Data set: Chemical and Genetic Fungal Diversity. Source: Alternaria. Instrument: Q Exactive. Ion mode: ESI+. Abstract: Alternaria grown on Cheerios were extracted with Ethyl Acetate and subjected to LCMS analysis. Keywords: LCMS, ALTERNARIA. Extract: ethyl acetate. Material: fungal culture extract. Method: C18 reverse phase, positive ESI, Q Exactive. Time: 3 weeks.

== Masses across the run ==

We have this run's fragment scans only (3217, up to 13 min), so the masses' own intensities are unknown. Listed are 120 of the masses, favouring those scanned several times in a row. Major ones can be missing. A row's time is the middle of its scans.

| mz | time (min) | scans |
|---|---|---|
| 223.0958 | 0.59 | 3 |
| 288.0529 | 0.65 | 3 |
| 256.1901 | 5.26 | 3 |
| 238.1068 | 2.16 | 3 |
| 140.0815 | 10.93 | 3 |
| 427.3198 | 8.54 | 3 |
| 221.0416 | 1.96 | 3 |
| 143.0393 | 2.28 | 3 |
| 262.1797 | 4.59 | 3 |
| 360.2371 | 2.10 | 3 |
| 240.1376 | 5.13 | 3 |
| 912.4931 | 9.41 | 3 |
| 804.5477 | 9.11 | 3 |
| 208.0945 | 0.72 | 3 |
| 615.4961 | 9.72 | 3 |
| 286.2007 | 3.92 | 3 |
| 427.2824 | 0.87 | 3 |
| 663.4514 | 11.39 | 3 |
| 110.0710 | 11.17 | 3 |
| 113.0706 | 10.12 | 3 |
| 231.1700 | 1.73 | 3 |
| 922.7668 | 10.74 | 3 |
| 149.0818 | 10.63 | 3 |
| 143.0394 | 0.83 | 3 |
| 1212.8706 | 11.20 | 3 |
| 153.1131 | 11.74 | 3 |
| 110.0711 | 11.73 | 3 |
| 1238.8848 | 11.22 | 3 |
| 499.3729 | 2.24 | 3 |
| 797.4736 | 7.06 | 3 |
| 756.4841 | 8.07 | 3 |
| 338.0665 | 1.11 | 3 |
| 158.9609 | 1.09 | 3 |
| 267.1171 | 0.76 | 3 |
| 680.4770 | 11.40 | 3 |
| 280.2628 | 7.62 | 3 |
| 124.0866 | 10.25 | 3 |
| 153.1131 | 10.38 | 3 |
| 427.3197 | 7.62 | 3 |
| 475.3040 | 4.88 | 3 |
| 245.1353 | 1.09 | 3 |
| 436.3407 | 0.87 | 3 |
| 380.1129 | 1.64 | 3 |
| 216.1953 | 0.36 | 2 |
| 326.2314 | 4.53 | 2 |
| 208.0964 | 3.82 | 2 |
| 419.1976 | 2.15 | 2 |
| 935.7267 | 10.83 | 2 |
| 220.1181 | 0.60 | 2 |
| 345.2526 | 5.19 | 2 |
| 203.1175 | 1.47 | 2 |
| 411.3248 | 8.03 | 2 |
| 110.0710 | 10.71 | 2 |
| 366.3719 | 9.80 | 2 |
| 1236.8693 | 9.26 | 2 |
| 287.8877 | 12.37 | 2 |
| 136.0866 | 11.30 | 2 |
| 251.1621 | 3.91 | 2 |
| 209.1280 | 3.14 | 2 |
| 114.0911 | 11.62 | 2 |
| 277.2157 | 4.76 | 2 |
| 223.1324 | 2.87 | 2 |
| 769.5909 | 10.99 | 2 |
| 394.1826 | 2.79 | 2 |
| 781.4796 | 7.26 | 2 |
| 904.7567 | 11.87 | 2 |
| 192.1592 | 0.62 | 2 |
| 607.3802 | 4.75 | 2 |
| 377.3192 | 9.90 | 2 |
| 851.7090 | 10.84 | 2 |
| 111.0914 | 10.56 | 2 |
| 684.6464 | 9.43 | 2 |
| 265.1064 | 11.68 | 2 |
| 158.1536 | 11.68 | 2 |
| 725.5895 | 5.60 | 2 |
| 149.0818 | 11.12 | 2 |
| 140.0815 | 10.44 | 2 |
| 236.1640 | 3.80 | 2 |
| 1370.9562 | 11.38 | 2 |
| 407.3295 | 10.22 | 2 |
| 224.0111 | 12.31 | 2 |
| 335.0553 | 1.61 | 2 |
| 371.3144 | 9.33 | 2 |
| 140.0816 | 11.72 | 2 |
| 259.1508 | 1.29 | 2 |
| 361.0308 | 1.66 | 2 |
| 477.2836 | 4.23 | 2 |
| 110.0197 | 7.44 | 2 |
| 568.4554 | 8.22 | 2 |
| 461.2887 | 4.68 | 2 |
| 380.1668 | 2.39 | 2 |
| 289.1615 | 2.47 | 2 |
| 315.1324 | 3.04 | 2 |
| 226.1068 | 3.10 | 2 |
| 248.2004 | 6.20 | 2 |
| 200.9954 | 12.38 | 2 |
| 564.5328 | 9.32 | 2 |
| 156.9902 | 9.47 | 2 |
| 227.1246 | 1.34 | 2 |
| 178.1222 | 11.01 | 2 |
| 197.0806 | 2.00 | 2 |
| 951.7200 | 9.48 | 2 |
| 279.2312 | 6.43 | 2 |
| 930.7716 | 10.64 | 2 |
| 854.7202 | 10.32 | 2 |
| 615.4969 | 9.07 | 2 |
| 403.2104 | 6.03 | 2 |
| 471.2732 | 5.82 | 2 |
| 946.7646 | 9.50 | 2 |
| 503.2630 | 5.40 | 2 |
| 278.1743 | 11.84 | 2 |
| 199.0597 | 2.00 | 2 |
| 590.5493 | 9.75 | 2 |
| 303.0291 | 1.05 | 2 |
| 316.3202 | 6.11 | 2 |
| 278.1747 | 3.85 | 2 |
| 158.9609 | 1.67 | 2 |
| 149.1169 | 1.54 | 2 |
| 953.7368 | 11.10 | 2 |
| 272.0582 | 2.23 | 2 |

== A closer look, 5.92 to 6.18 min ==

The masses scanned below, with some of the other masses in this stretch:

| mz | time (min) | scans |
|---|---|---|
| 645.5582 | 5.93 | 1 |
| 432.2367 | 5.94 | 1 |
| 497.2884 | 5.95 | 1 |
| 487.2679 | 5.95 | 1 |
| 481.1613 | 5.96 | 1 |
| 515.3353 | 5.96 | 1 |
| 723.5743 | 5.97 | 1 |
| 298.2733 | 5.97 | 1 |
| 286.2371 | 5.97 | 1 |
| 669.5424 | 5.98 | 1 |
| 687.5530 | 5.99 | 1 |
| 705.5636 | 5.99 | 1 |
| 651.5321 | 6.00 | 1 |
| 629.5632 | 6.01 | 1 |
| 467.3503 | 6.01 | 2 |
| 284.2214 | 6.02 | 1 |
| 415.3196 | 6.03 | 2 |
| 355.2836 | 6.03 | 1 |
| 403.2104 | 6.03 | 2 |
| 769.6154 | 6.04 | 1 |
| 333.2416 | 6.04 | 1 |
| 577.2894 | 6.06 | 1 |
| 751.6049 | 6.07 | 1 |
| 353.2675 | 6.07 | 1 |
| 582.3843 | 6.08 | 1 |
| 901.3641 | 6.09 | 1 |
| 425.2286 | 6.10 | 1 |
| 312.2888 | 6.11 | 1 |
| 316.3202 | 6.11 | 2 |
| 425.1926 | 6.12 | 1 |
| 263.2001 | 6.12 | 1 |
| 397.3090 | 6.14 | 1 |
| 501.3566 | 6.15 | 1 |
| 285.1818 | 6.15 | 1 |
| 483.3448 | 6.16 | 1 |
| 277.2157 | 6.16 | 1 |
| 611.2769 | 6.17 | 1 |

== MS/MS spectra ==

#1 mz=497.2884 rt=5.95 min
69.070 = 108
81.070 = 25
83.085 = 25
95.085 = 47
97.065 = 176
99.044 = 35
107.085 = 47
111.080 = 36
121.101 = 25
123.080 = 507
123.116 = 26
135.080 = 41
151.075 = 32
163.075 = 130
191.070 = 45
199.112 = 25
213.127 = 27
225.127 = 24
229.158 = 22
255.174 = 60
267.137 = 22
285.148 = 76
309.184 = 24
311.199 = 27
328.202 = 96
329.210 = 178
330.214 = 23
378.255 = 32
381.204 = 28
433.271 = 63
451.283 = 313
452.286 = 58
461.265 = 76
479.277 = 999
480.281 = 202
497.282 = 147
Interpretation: Ion formula C30H41O6+; adduct and structure open.
Peak formulas, by exact mass:
69.070: C5H9+
95.085: C7H11+
97.065: C6H9O+
107.085: C8H11+
123.080: C8H11O+
135.080: C9H11O+
163.075: C10H11O2+
191.070: C11H11O3+
255.174: C18H23O+
285.148: C18H21O3+
329.210: C21H29O3+
433.271: C29H37O3+ (loss of CH2O2 + H2O)
451.283: C29H39O4+ (loss of CH2O2)
479.277: C30H39O5+ (loss of H2O)

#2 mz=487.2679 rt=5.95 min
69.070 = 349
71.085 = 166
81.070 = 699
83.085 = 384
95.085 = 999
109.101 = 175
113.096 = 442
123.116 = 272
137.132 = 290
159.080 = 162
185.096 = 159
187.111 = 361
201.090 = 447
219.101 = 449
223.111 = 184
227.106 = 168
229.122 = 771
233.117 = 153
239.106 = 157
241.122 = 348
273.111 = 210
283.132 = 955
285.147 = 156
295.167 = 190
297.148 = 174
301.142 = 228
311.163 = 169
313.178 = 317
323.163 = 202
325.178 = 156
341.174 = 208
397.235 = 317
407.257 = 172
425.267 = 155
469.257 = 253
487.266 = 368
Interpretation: Ion formula C28H39O7+; adduct and structure open.
Peak formulas, by exact mass:
69.070: C5H9+
71.085: C5H11+
81.070: C6H9+
83.085: C6H11+
95.085: C7H11+
109.101: C8H13+
113.096: C7H13O+
123.116: C9H15+
137.132: C10H17+
159.080: C11H11O+
185.096: C13H13O+
187.111: C13H15O+
201.090: C13H13O2+
219.101: C13H15O3+
223.111: C16H15O+
227.106: C15H15O2+
229.122: C15H17O2+
233.117: C14H17O3+
239.106: C16H15O2+
241.122: C16H17O2+
273.111: C16H17O4+
283.132: C18H19O3+
285.147: C18H21O3+
297.148: C19H21O3+
301.142: C18H21O4+
311.163: C20H23O3+
313.178: C20H25O3+
323.163: C21H23O3+
325.178: C21H25O3+
341.174: C21H25O4+
397.235: C25H33O4+ (loss of C3H6O3)
407.257: C27H35O3+ (loss of CH4O4)
425.267: C27H37O4+ (loss of CH2O3)
469.257: C28H37O6+ (loss of H2O)
487.266: C28H39O7+ (precursor)

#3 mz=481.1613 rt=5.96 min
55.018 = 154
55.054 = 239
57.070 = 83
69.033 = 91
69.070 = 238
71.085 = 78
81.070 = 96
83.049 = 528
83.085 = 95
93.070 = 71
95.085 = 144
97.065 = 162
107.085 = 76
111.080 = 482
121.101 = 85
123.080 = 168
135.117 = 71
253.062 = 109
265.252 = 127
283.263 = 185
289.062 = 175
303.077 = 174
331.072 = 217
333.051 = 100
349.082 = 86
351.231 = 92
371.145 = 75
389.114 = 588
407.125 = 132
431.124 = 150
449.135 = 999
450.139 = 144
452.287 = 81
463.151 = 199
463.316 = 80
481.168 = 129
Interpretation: Ion C24H30ClO8+, likely [M+H]+ of C24H29ClO8; structure open.
Peak formulas, by exact mass:
55.018: C3H3O+
55.054: C4H7+
57.070: C4H9+
69.033: C4H5O+
69.070: C5H9+
71.085: C5H11+
81.070: C6H9+
83.049: C5H7O+
83.085: C6H11+
93.070: C7H9+
95.085: C7H11+
97.065: C6H9O+
107.085: C8H11+
111.080: C7H11O+
123.080: C8H11O+
135.117: C10H15+
253.062: C13H14ClO3+
289.062: C16H14ClO3+
303.077: C17H16ClO3+
331.072: C18H16ClO4+
333.051: C17H14ClO5+
349.082: C18H18ClO5+
389.114: C21H22ClO5+ (loss of C3H8O3)
407.125: C21H24ClO6+ (loss of C3H6O2)
431.124: C23H24ClO6+
449.135: C23H26ClO7+ (loss of CH4O)
463.151: C24H28ClO7+ (loss of H2O)

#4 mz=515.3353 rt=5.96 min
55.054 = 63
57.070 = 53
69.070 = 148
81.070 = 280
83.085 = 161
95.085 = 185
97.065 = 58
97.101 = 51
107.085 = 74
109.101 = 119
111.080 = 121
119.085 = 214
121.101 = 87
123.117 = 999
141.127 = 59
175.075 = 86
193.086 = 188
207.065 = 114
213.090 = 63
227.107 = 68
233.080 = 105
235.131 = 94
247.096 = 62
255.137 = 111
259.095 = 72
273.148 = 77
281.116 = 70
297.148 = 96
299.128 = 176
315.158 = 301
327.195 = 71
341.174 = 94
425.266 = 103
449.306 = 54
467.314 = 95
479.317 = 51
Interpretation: Ion formula C31H47O6+; adduct and structure open.
Peak formulas, by exact mass:
55.054: C4H7+
57.070: C4H9+
69.070: C5H9+
81.070: C6H9+
83.085: C6H11+
95.085: C7H11+
97.065: C6H9O+
97.101: C7H13+
107.085: C8H11+
109.101: C8H13+
111.080: C7H11O+
119.085: C9H11+
123.117: C9H15+
141.127: C9H17O+
175.075: C11H11O2+
193.086: C11H13O3+
207.065: C11H11O4+
213.090: C14H13O2+
227.107: C15H15O2+
233.080: C13H13O4+
247.096: C14H15O4+
255.137: C17H19O2+
259.095: C15H15O4+
273.148: C17H21O3+
281.116: C18H17O3+
297.148: C19H21O3+
299.128: C18H19O4+
315.158: C19H23O4+
327.195: C21H27O3+
341.174: C21H25O4+
467.314: C30H43O4+ (loss of CH4O2)

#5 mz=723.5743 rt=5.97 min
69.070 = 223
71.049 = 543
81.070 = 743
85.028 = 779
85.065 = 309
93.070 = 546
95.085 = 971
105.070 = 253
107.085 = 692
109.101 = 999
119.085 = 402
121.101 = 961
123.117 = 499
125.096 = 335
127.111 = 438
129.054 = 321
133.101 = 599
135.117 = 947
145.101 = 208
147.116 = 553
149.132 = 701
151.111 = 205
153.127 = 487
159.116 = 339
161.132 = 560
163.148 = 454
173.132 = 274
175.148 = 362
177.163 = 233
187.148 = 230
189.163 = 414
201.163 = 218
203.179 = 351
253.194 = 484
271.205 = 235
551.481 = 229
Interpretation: Tentative formulas, best first: C43H79O8+, score 0.81. The first would be C43H78O8 as [M+H]+. Assuming C43H79O8+: fragments: 271.205 C19H27O+, 253.194 C19H25+, 203.179 C15H23+, 201.163 C15H21+, 189.163 C14H21+, 187.148 C14H19+, 177.163 C13H21+, 175.148 C13H19+, 173.132 C13H17+, 163.148 C12H19+, 161.132 C12H17+, 159.116 C12H15+, 153.127 C10H17O+, 151.111 C10H15O+, 149.132 C11H17+, 147.116 C11H15+, 145.101 C11H13+, 135.117 C10H15+, 133.101 C10H13+, 129.054 C6H9O3+, 127.111 C8H15O+, 125.096 C8H13O+, 123.117 C9H15+, 119.085 C9H11+, 109.101 C8H13+, 107.085 C8H11+, 105.070 C8H9+, 95.085 C7H11+, 93.070 C7H9+, 85.065 C5H9O+, 85.028 C4H5O2+, 81.070 C6H9+, 71.049 C4H7O+, 69.070 C5H9+.

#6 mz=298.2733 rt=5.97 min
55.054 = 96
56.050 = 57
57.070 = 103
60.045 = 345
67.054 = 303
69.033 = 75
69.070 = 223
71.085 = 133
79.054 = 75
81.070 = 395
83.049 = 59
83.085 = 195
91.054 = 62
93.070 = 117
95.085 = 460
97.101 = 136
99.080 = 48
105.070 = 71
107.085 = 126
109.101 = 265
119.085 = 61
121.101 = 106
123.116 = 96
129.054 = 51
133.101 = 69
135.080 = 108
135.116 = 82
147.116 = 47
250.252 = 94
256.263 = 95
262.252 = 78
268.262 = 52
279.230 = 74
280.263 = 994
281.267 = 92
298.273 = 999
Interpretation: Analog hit: SPB 17:1;O2 | [M+H]+ | delta +12.0000 | +C. 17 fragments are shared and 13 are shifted. Ion C18H36NO2+, neutral C18H35NO2. The scaffold is a hypothesis.
Peak formulas, by exact mass:
55.054: C4H7+
56.050: C3H6N+
57.070: C4H9+
60.045: C2H6NO+
67.054: C5H7+
69.033: C4H5O+
69.070: C5H9+
71.085: C5H11+
79.054: C6H7+
81.070: C6H9+
83.049: C5H7O+
83.085: C6H11+
91.054: C7H7+
93.070: C7H9+
95.085: C7H11+
97.101: C7H13+
105.070: C8H9+
107.085: C8H11+
109.101: C8H13+
119.085: C9H11+
123.116: C9H15+
133.101: C10H13+
135.116: C10H15+
147.116: C11H15+
250.252: C17H32N+ (loss of CH4O2)
262.252: C18H32N+ (loss of 2 H2O)
268.262: C17H34NO+ (loss of CH2O)
280.263: C18H34NO+ (loss of H2O)
298.273: C18H36NO2+ (precursor)

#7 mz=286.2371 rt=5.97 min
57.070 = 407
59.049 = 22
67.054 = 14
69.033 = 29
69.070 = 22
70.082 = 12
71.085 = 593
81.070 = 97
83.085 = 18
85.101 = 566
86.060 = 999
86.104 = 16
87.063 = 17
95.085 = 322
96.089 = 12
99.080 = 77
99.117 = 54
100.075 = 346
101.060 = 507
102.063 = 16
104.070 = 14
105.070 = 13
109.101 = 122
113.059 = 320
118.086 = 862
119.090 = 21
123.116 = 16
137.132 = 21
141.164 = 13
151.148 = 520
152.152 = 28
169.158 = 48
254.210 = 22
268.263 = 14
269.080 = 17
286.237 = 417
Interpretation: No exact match. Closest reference: Val-C9:0, CCCCCCCCC(=O)NC(C(=O)O)C(C)C ([M+H]+ 258.2064), shifted by +28.0313 (+C2H4). 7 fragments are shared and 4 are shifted. Formula C16H31NO3, [M+H]+. The link is tentative.
Peak formulas, by exact mass:
57.070: C4H9+
59.049: C3H7O+
67.054: C5H7+
69.033: C4H5O+
71.085: C5H11+
81.070: C6H9+
83.085: C6H11+
85.101: C6H13+
86.060: C4H8NO+
95.085: C7H11+
99.117: C7H15+
100.075: C5H10NO+
101.060: C5H9O2+
109.101: C8H13+
118.086: C5H12NO2+
123.116: C9H15+
151.148: C11H19+
169.158: C11H21O+
286.237: C16H32NO3+ (precursor)

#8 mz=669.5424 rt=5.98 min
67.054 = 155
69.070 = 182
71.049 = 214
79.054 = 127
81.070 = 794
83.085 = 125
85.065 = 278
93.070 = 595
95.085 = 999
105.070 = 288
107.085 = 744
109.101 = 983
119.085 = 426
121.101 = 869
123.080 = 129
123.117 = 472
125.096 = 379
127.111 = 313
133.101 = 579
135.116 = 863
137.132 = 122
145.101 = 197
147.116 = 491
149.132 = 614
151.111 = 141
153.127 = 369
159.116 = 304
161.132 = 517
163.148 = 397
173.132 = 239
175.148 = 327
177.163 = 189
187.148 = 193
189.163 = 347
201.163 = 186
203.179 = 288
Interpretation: Level 3: related to DG 36:6, with +C4H8 (+56.0626 Da). 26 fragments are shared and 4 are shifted. Ion C43H73O5+, neutral C43H72O5. The formula is firmer than the structure.
Peak formulas, by exact mass:
67.054: C5H7+
69.070: C5H9+
79.054: C6H7+
81.070: C6H9+
83.085: C6H11+
93.070: C7H9+
95.085: C7H11+
105.070: C8H9+
107.085: C8H11+
109.101: C8H13+
119.085: C9H11+
123.117: C9H15+
133.101: C10H13+
135.116: C10H15+
137.132: C10H17+
145.101: C11H13+
147.116: C11H15+
149.132: C11H17+
159.116: C12H15+
161.132: C12H17+
163.148: C12H19+
173.132: C13H17+
175.148: C13H19+
177.163: C13H21+
187.148: C14H19+
189.163: C14H21+
201.163: C15H21+
203.179: C15H23+

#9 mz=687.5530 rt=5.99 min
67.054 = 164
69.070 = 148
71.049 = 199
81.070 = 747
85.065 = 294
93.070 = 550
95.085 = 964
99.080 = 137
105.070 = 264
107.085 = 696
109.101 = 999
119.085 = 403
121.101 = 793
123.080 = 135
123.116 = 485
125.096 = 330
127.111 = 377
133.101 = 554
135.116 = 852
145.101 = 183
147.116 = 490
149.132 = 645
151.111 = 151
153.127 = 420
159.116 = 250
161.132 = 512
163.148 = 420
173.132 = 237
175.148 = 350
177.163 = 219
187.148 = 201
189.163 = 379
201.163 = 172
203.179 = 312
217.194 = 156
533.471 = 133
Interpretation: Tentative formulas, best first: C43H75O6+, score 0.73. The first would be C43H74O6 as [M+H]+. Assuming C43H75O6+: assigned ions: 217.194 C16H25+, 203.179 C15H23+, 201.163 C15H21+, 189.163 C14H21+, 187.148 C14H19+, 177.163 C13H21+, 175.148 C13H19+, 173.132 C13H17+, 163.148 C12H19+, 161.132 C12H17+, 159.116 C12H15+, 153.127 C10H17O+, 151.111 C10H15O+, 149.132 C11H17+, 147.116 C11H15+, 145.101 C11H13+, 135.116 C10H15+, 133.101 C10H13+, 127.111 C8H15O+, 125.096 C8H13O+, 123.116 C9H15+, 123.080 C8H11O+, 119.085 C9H11+, 109.101 C8H13+, 107.085 C8H11+, 105.070 C8H9+, 99.080 C6H11O+, 95.085 C7H11+, 93.070 C7H9+, 85.065 C5H9O+, 81.070 C6H9+, 71.049 C4H7O+, 69.070 C5H9+, 67.054 C5H7+.

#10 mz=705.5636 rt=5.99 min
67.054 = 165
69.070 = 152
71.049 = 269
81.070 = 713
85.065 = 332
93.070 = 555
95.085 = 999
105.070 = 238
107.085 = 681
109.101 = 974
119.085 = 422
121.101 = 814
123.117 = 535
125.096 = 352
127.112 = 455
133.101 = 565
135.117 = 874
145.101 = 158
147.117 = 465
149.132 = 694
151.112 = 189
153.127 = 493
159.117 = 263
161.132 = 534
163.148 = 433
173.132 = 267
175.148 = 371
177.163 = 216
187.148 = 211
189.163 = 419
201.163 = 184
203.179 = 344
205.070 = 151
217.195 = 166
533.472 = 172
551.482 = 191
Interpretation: Tentative formulas, best first: C43H77O7+, score 0.81. The first would be C43H76O7 as [M+H]+. Assuming C43H77O7+: fragments: 217.195 C16H25+, 205.070 C8H13O6+, 203.179 C15H23+, 201.163 C15H21+, 189.163 C14H21+, 187.148 C14H19+, 177.163 C13H21+, 175.148 C13H19+, 173.132 C13H17+, 163.148 C12H19+, 161.132 C12H17+, 159.117 C12H15+, 153.127 C10H17O+, 151.112 C10H15O+, 149.132 C11H17+, 147.117 C11H15+, 145.101 C11H13+, 135.117 C10H15+, 133.101 C10H13+, 127.112 C8H15O+, 125.096 C8H13O+, 123.117 C9H15+, 119.085 C9H11+, 109.101 C8H13+, 107.085 C8H11+, 105.070 C8H9+, 95.085 C7H11+, 93.070 C7H9+, 85.065 C5H9O+, 81.070 C6H9+, 71.049 C4H7O+, 69.070 C5H9+, 67.054 C5H7+.

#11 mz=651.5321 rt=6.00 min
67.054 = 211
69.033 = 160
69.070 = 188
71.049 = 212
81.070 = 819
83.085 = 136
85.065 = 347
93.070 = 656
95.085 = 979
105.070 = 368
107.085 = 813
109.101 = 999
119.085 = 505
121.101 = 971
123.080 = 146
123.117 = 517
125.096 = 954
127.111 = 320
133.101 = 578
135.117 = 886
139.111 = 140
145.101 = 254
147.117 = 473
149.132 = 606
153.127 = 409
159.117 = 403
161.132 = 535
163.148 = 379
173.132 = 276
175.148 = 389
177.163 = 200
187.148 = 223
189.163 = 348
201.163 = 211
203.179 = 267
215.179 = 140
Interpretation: Formula only (level 4): ion C43H71O4+; adduct uncertain.
Peak formulas, by exact mass:
67.054: C5H7+
69.033: C4H5O+
69.070: C5H9+
71.049: C4H7O+
81.070: C6H9+
83.085: C6H11+
85.065: C5H9O+
93.070: C7H9+
95.085: C7H11+
105.070: C8H9+
107.085: C8H11+
109.101: C8H13+
119.085: C9H11+
123.080: C8H11O+
123.117: C9H15+
125.096: C8H13O+
127.111: C8H15O+
133.101: C10H13+
135.117: C10H15+
139.111: C9H15O+
145.101: C11H13+
147.117: C11H15+
149.132: C11H17+
153.127: C10H17O+
159.117: C12H15+
161.132: C12H17+
163.148: C12H19+
173.132: C13H17+
175.148: C13H19+
177.163: C13H21+
187.148: C14H19+
189.163: C14H21+
201.163: C15H21+
203.179: C15H23+
215.179: C16H23+

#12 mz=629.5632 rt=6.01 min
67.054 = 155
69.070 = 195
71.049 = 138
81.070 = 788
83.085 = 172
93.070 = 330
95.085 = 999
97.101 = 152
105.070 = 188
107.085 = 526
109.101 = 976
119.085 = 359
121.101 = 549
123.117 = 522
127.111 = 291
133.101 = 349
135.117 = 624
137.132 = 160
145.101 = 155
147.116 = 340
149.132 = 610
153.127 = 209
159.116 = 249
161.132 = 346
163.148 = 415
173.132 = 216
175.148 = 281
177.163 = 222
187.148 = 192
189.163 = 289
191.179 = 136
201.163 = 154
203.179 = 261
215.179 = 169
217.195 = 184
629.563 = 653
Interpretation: Tentative formulas, best first: C45H73O+, score 0.82. The first would be C45H72O as [M+H]+. Assuming C45H73O+: fragments: 217.195 C16H25+, 215.179 C16H23+, 203.179 C15H23+, 201.163 C15H21+, 191.179 C14H23+, 189.163 C14H21+, 187.148 C14H19+, 177.163 C13H21+, 175.148 C13H19+, 173.132 C13H17+, 163.148 C12H19+, 161.132 C12H17+, 159.116 C12H15+, 153.127 C10H17O+, 149.132 C11H17+, 147.116 C11H15+, 145.101 C11H13+, 137.132 C10H17+, 135.117 C10H15+, 133.101 C10H13+, 127.111 C8H15O+, 123.117 C9H15+, 119.085 C9H11+, 109.101 C8H13+, 107.085 C8H11+, 105.070 C8H9+, 97.101 C7H13+, 95.085 C7H11+, 93.070 C7H9+, 83.085 C6H11+, 81.070 C6H9+, 71.049 C4H7O+, 69.070 C5H9+, 67.054 C5H7+.

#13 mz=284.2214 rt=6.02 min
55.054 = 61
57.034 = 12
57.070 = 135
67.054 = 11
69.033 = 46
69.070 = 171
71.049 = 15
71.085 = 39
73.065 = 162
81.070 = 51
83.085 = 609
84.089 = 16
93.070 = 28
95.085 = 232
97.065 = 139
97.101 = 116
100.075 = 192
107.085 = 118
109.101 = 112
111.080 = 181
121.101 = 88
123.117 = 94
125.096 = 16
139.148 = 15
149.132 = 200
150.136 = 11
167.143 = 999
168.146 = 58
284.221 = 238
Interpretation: Ion formula C16H30NO3+; adduct and structure open.
Peak formulas, by exact mass:
55.054: C4H7+
57.070: C4H9+
69.033: C4H5O+
69.070: C5H9+
73.065: C4H9O+
81.070: C6H9+
83.085: C6H11+
95.085: C7H11+
97.065: C6H9O+
97.101: C7H13+
100.075: C5H10NO+
107.085: C8H11+
109.101: C8H13+
111.080: C7H11O+
123.117: C9H15+
149.132: C11H17+
167.143: C11H19O+
284.221: C16H30NO3+ (precursor)

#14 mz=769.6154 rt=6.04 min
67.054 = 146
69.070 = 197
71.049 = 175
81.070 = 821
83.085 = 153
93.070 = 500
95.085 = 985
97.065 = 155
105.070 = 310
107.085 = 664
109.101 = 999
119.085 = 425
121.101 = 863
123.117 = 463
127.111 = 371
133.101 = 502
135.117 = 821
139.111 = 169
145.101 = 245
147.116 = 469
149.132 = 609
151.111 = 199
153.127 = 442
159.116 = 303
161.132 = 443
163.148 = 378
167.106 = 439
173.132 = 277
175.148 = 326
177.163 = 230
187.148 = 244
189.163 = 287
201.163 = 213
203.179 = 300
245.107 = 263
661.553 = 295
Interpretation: Low-mass fragments fit 173.132 C13H17+, 163.148 C12H19+, 161.132 C12H17+, 159.116 C12H15+, 153.127 C10H17O+, 151.111 C10H15O+, 149.132 C11H17+, 147.116 C11H15+, 145.101 C11H13+, 139.111 C9H15O+, 135.117 C10H15+, 133.101 C10H13+, 127.111 C8H15O+, 123.117 C9H15+, 119.085 C9H11+, 109.101 C8H13+, 107.085 C8H11+, 105.070 C8H9+, 97.065 C6H9O+, 95.085 C7H11+, 93.070 C7H9+, 83.085 C6H11+, 81.070 C6H9+, 71.049 C4H7O+, 69.070 C5H9+, 67.054 C5H7+.

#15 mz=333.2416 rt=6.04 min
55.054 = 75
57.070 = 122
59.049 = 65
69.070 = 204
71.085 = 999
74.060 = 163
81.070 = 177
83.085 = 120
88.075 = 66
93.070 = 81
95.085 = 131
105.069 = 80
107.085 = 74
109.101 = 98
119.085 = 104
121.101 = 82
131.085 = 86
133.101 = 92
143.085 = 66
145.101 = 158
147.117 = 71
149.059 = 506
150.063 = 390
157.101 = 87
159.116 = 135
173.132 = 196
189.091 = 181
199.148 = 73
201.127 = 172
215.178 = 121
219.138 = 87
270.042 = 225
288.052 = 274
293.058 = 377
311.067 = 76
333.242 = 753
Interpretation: Ion C21H33O3+, likely [M+H]+ of C21H32O3; structure open.
Peak formulas, by exact mass:
55.054: C4H7+
57.070: C4H9+
59.049: C3H7O+
69.070: C5H9+
71.085: C5H11+
81.070: C6H9+
83.085: C6H11+
93.070: C7H9+
95.085: C7H11+
105.069: C8H9+
107.085: C8H11+
109.101: C8H13+
119.085: C9H11+
131.085: C10H11+
133.101: C10H13+
143.085: C11H11+
145.101: C11H13+
147.117: C11H15+
149.059: C9H9O2+
157.101: C12H13+
159.116: C12H15+
173.132: C13H17+
189.091: C12H13O2+
199.148: C15H19+
201.127: C14H17O+
215.178: C16H23+
219.138: C14H19O2+
333.242: C21H33O3+ (precursor)

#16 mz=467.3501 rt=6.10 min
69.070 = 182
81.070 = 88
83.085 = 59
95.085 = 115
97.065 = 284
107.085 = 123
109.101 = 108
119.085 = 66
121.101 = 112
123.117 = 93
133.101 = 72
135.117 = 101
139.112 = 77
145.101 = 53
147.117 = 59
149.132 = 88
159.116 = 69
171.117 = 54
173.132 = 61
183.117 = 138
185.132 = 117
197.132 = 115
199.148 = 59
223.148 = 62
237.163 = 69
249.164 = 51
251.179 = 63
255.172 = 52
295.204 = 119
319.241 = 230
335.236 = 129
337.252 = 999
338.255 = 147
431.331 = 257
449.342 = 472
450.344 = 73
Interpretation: Ion formula C31H47O3+; adduct and structure open.
Peak formulas, by exact mass:
69.070: C5H9+
81.070: C6H9+
83.085: C6H11+
95.085: C7H11+
97.065: C6H9O+
107.085: C8H11+
109.101: C8H13+
119.085: C9H11+
123.117: C9H15+
133.101: C10H13+
135.117: C10H15+
139.112: C9H15O+
145.101: C11H13+
147.117: C11H15+
149.132: C11H17+
159.116: C12H15+
171.117: C13H15+
173.132: C13H17+
183.117: C14H15+
185.132: C14H17+
197.132: C15H17+
199.148: C15H19+
223.148: C17H19+
237.163: C18H21+
251.179: C19H23+
295.204: C21H27O+
319.241: C24H31+
335.236: C24H31O+
337.252: C24H33O+
431.331: C31H43O+ (loss of 2 H2O)
449.342: C31H45O2+ (loss of H2O)

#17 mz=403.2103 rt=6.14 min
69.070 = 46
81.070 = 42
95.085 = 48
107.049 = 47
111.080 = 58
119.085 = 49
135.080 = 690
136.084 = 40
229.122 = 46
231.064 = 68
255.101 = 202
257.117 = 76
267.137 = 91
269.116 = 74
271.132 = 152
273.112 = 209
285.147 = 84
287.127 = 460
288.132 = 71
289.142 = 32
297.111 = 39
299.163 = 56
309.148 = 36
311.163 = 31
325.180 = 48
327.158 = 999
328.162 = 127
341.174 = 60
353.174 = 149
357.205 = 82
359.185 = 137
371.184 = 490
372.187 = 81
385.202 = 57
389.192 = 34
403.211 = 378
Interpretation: Ion formula C23H31O6+; adduct and structure open.
Peak formulas, by exact mass:
69.070: C5H9+
81.070: C6H9+
95.085: C7H11+
107.049: C7H7O+
111.080: C7H11O+
119.085: C9H11+
135.080: C9H11O+
229.122: C15H17O2+
231.064: C13H11O4+
255.101: C16H15O3+
257.117: C16H17O3+
267.137: C18H19O2+
269.116: C17H17O3+
271.132: C17H19O3+
273.112: C16H17O4+
285.147: C18H21O3+
287.127: C17H19O4+
299.163: C19H23O3+
325.180: C21H25O3+ (loss of C2H6O3)
327.158: C20H23O4+ (loss of C3H8O2)
341.174: C21H25O4+ (loss of C2H6O2)
353.174: C22H25O4+
357.205: C22H29O4+ (loss of CH2O2)
359.185: C21H27O5+ (loss of C2H4O)
371.184: C22H27O5+ (loss of CH4O)
403.211: C23H31O6+ (precursor)

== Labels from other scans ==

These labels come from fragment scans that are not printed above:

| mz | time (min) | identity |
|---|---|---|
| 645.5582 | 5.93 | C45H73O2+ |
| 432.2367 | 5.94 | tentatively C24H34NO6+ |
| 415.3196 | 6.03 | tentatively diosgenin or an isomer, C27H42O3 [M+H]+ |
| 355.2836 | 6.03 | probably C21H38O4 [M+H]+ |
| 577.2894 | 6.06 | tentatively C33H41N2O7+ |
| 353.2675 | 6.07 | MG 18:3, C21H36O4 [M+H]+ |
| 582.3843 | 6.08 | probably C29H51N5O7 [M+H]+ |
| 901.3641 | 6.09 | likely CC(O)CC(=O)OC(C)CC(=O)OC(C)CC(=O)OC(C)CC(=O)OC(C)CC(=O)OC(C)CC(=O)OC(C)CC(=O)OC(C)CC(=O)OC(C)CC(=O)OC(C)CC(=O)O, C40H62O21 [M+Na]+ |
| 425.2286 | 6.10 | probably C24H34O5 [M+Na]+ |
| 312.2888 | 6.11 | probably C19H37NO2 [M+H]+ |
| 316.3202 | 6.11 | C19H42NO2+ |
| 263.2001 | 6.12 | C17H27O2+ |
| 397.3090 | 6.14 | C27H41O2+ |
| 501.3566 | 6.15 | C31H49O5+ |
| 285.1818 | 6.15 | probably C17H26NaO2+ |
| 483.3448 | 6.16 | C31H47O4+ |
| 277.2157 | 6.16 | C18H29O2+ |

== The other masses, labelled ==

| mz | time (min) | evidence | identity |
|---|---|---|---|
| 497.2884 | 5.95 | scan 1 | C30H41O6+ |
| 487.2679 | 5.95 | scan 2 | C28H39O7+ |
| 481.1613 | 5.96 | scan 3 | probably C24H29ClO8 [M+H]+ |
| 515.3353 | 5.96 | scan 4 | C31H47O6+ |
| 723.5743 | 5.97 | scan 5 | unlabelled |
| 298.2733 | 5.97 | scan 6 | probably C18H35NO2 [M+H]+ |
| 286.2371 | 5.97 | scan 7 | probably C16H31NO3 [M+H]+ |
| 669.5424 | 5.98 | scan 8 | C43H73O5+ |
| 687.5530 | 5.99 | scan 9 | unlabelled |
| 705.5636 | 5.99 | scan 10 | unlabelled |
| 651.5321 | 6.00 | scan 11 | C43H71O4+ |
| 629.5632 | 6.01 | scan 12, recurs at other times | unlabelled (perhaps background, or a peak's tail) |
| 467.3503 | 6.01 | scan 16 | C31H47O3+ |
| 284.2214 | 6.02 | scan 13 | C16H30NO3+ |
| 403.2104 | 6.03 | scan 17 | C23H31O6+ |
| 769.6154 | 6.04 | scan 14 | unlabelled |
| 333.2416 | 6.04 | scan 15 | probably C21H32O3 [M+H]+ |
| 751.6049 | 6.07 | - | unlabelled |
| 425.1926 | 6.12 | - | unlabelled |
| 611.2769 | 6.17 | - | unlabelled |